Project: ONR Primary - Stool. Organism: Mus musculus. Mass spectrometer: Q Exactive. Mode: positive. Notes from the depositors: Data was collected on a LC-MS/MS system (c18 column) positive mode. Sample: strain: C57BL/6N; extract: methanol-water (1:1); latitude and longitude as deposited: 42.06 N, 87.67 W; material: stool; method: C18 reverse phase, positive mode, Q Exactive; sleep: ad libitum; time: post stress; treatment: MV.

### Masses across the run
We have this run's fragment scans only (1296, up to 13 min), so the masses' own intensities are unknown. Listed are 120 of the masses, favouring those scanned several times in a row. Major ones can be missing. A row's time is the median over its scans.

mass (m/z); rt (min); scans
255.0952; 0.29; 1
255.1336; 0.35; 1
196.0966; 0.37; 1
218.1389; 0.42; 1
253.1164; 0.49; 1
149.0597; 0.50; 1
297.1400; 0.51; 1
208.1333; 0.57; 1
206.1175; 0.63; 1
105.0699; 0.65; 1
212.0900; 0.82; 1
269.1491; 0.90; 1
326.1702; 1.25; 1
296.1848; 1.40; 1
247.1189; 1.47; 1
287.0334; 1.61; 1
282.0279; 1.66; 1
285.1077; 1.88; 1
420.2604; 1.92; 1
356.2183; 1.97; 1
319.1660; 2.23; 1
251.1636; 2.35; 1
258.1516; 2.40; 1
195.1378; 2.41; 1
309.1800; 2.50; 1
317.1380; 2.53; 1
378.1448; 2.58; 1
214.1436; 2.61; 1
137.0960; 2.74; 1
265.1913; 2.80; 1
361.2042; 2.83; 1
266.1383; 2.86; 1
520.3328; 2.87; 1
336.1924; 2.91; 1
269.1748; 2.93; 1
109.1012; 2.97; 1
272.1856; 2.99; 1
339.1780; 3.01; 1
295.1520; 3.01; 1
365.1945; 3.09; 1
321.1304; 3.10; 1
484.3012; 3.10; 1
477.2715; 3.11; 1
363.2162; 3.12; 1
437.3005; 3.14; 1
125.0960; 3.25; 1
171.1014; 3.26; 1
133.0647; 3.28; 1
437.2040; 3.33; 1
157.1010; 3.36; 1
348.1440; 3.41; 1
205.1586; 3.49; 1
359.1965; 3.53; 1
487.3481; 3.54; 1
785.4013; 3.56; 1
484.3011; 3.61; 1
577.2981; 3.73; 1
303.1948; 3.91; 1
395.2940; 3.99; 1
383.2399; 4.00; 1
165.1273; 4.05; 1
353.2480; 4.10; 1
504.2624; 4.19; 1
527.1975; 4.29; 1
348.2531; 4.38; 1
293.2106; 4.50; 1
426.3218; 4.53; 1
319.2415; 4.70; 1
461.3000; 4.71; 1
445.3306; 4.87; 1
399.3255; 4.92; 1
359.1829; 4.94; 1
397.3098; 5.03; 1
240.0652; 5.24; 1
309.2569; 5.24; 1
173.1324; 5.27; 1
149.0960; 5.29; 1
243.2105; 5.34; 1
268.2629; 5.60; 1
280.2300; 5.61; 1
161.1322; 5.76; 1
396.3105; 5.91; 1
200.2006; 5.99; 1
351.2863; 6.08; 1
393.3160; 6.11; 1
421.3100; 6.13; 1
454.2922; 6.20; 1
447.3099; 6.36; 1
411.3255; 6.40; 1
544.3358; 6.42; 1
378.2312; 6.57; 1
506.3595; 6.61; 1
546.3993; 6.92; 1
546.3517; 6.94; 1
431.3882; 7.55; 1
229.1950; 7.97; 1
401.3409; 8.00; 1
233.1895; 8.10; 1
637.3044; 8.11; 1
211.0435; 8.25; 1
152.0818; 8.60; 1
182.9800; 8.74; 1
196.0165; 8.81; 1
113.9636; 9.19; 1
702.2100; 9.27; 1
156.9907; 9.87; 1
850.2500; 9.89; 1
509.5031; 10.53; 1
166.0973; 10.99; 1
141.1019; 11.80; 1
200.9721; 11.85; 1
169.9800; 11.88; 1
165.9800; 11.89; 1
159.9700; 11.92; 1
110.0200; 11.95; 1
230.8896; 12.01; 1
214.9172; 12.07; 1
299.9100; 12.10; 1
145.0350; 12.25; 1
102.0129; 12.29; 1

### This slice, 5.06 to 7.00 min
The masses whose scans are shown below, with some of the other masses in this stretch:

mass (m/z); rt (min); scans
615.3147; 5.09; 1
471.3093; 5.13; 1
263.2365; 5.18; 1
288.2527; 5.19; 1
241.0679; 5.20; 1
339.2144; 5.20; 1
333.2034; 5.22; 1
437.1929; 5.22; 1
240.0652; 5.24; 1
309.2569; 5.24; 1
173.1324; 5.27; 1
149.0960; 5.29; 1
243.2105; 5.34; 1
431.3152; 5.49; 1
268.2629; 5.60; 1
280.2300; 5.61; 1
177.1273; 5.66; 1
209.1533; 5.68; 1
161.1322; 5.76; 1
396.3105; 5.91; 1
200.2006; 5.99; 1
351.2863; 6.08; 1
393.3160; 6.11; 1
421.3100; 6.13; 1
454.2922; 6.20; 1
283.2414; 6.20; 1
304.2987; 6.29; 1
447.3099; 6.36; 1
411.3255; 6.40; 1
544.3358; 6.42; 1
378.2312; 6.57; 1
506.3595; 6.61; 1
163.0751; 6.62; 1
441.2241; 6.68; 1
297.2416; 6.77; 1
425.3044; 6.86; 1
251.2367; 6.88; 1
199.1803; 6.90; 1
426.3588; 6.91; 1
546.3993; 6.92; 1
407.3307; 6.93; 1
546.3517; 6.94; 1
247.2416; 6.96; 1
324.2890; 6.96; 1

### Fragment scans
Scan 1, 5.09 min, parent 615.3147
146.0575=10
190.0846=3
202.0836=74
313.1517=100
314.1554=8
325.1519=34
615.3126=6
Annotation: Fragments: 202.0836 C10H13NNaO2+, 146.0575 C7H9NNaO+. [M+Na]+ of C33H44N4O6, probably Urobilinogen, CCC1=C(C)C(Cc2[nH]c(Cc3[nH]c(CC4NC(=O)C(C)=C4CC)c(C)c3CCC(=O)O)c(CCC(=O)O)c2C)NC1=O. Confidence 0.74. Class: Tetrapyrroles and derivatives.
Candidates for C33H44N4O6 [M+Na]+, with the chance of each:
Urobilinogen, CCC1=C(C)C(Cc2[nH]c(Cc3[nH]c(CC4NC(=O)C(C)=C4CC)c(C)c3CCC(=O)O)c(CCC(=O)O)c2C)NC1=O (74%)
CCC1=C(C)C(Cc2[nH]c(Cc3[nH]c(CC4NC(=O)C(CC)=C4C)c(C)c3CCC(=O)O)c(CCC(=O)O)c2C)NC1=O (8%)
not listed (18%)

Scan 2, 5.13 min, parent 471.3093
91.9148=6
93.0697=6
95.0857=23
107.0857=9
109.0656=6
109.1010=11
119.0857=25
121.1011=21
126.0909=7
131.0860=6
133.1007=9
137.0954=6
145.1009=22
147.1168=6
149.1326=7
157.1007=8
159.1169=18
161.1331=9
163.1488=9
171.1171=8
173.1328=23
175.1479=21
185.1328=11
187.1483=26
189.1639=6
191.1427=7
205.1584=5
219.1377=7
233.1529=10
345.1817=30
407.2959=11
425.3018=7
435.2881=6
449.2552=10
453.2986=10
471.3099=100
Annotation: Mass differences fit H2O to 453.2986, 2 H2O to 435.2881. Assigned ions: 187.1483 C14H19+, 173.1328 C13H17+, 119.0857 C9H11+. Ion formula C29H43O5+; adduct and structure open. Confidence 1.00.

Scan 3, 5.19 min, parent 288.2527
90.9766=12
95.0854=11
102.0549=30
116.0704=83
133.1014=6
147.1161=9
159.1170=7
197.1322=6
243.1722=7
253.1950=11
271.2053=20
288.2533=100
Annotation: Fragment formulas: 116.0704 C5H10NO2+, 102.0549 C4H8NO2+, 95.0854 C7H11+. [M+H]+ of C16H33NO3; probably 2-(dodecylamino)-3-hydroxybutanoic acid, CCCCCCCCCCCCNC(C(=O)O)C(C)O or a near isomer. Confidence 0.76.
Candidates for C16H33NO3 [M+H]+, with the chance of each:
2-(dodecylamino)-3-hydroxybutanoic acid, CCCCCCCCCCCCNC(C(=O)O)C(C)O (33%)
3-[2-hydroxydodecyl(methyl)amino]propanoic acid, CCCCCCCCCCC(O)CN(C)CCC(=O)O (6%)
not listed (61%)

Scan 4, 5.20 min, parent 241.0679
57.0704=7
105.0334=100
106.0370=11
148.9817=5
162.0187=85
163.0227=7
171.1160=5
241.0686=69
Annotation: Ion C14H10NO3+, likely [M+H]+ of C14H9NO3; structure open. What was isolated is the M+1 isotope of that ion. Confidence 0.78.

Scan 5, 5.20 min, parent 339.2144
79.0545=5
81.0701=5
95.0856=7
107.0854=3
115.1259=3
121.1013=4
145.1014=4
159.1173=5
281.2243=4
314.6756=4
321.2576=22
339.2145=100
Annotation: Small ions: 159.1173 C12H15+, 145.1014 C11H13+, 95.0856 C7H11+, 81.0701 C6H9+, 79.0545 C6H7+. No formula scored well. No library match.

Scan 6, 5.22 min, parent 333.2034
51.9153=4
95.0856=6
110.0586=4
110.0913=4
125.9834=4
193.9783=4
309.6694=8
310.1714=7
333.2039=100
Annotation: Ion formula probably C18H30NaO4+. A better scan would help confirm this.

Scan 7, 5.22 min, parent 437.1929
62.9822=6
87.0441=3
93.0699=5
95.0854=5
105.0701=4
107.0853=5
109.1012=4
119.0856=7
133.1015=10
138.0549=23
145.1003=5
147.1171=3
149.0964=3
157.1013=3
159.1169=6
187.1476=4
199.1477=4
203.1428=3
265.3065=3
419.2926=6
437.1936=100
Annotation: Ion C24H30NaO6+, likely [M+Na]+ of C24H30O6; structure open. Another ion of the same compound would help confirm this. Confidence 0.82.

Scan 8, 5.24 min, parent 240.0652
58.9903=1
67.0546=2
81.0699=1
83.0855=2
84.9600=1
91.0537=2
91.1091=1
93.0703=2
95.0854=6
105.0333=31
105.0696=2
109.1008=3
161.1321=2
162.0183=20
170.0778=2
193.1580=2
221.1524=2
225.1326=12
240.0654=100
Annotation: Mass differences fit C6H6 to 162.0183. Ion C14H10NO3+, likely [M+H]+ of C14H9NO3; structure open. A better scan would help confirm this. Confidence 0.77.
Candidates, with the chance of each:
6-Benzoyl-2(3H)-benzoxazolone, O=C(c1ccccc1)c1ccc2nc(O)oc2c1 as [M+H]+ (11%)
Benzoylpas, O=C(Nc1ccc(C(=O)O)c(O)c1)c1ccccc1 as [M+H-H2O]+ (10%)
not listed (79%)

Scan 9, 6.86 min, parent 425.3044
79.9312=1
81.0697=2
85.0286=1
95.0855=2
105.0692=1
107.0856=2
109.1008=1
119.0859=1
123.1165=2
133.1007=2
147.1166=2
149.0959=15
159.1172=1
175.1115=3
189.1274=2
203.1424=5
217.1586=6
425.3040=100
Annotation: Assigned product ions: 217.1586 C15H21O+, 203.1424 C14H19O+, 149.0959 C10H13O+. Ion formula C28H41O3+; adduct and structure open. Confidence 1.00.

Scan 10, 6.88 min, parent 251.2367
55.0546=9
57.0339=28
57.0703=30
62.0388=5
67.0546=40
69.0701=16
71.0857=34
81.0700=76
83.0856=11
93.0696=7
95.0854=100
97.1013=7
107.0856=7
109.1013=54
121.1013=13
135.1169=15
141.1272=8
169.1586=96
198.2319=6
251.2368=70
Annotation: Assigned ions: 169.1586 C11H21O+, 95.0854 C7H11+, 81.0700 C6H9+. Ion formula C17H31O+; adduct and structure open. Confidence 1.00. Class: Organooxygen compounds.

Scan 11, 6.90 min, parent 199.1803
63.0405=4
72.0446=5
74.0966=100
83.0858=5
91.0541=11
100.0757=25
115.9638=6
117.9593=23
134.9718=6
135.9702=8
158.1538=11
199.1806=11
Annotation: Assigned ions: 100.0757 C5H10NO+, 74.0966 C4H12N+. Ion C11H23N2O+, likely [M+H]+ of C11H22N2O; structure open. Confidence 0.95. Class: Organic carbonic acids and derivatives.
Candidates for C11H22N2O [M+H]+, with the chance of each:
3-cyclohexyl-1,1-diethylurea, CCN(CC)C(=O)NC1CCCCC1 (38%)
not listed (62%)

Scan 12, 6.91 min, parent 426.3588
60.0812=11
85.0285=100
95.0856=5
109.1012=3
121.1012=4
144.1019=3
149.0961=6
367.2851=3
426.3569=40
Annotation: Assigned ions: 149.0961 C10H13O+, 95.0856 C7H11+, 85.0285 C4H5O2+, 60.0812 C3H10N+. Ion formula C25H48NO4+; adduct and structure open. Confidence 1.00. Class: Fatty Acyls.

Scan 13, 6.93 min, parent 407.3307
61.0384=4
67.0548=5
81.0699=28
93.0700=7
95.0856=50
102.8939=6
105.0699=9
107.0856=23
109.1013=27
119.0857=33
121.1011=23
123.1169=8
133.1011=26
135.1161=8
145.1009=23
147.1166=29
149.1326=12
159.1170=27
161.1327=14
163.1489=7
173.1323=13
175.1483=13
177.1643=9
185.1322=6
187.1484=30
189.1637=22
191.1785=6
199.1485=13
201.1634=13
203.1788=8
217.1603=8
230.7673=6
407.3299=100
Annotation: Assigned ions: 119.0857 C9H11+, 95.0856 C7H11+. Ion formula C29H43O+; adduct and structure open. Confidence 0.94. Class: Prenol lipids.

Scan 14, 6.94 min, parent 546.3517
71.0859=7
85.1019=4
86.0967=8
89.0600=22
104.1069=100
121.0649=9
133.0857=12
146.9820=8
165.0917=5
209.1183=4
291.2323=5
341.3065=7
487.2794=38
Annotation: Fragment formulas: 487.2794 C23H45NaO7P+, 121.0649 C8H9O+, 104.1069 C5H14NO+. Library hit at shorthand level: LPC 18:0 | C26H54NO7P | [M+Na]+. Branching and the place of the chain on the backbone are not determined. Class: lysophosphatidylcholine.

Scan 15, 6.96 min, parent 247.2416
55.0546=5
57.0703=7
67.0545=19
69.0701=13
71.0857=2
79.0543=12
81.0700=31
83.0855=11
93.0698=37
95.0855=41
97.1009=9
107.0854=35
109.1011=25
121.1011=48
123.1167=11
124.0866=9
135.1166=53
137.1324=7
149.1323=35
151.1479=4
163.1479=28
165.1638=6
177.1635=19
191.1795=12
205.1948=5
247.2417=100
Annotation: Peaks explained: 135.1166 C10H15+, 121.1011 C9H13+, 95.0855 C7H11+, 93.0698 C7H9+. Ion formula C18H31+; adduct and structure open. Confidence 1.00.

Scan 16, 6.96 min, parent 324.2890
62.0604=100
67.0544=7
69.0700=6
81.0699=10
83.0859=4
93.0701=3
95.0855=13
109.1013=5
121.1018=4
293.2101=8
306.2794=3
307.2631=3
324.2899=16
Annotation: Assigned ions: 95.0855 C7H11+, 81.0699 C6H9+, 67.0544 C5H7+, 62.0604 C2H8NO+. Lipid NAE 18:2 (C20H37NO2, [M+H]+); chains and positions are not fixed. Confidence 0.98.

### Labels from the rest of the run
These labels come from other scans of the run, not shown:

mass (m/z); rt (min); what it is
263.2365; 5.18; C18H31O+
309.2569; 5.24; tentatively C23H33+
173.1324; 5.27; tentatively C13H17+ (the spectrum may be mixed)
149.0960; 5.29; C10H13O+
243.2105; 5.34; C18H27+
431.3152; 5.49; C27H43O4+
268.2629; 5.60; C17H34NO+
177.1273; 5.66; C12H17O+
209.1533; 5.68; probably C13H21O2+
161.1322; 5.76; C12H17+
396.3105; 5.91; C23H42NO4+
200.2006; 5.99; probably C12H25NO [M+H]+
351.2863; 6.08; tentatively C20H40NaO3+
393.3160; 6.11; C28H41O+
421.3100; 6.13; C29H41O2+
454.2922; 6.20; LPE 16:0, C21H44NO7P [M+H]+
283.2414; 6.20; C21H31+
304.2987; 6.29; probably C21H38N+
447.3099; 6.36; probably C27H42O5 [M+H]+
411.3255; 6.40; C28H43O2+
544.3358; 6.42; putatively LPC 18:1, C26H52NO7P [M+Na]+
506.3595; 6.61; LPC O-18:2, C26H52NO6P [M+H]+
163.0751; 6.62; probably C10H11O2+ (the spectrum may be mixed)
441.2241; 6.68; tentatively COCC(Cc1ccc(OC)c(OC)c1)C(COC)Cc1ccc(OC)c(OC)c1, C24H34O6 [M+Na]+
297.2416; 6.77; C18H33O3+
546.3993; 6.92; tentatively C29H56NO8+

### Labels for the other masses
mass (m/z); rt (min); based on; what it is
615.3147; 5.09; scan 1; likely Urobilinogen, C33H44N4O6 [M+Na]+
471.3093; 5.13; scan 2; C29H43O5+
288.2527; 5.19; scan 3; likely 2-(dodecylamino)-3-hydroxybutanoic acid or an isomer, C16H33NO3 [M+H]+
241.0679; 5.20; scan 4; perhaps an isotope peak of C14H10NO3+
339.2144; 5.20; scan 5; unknown
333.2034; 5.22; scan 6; tentatively C18H30NaO4+
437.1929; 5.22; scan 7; probably C24H30O6 [M+Na]+
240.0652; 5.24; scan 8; probably C14H9NO3 [M+H]+
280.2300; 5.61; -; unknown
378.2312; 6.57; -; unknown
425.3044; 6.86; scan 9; C28H41O3+
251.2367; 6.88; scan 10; C17H31O+
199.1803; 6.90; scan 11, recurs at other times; probably C11H22N2O [M+H]+ (perhaps background, or a peak's tail)
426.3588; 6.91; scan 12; C25H48NO4+
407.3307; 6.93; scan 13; C29H43O+
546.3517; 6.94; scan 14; putatively LPC 18:0, C26H54NO7P [M+Na]+
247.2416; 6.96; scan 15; C18H31+
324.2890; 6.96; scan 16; NAE 18:2, C20H37NO2 [M+H]+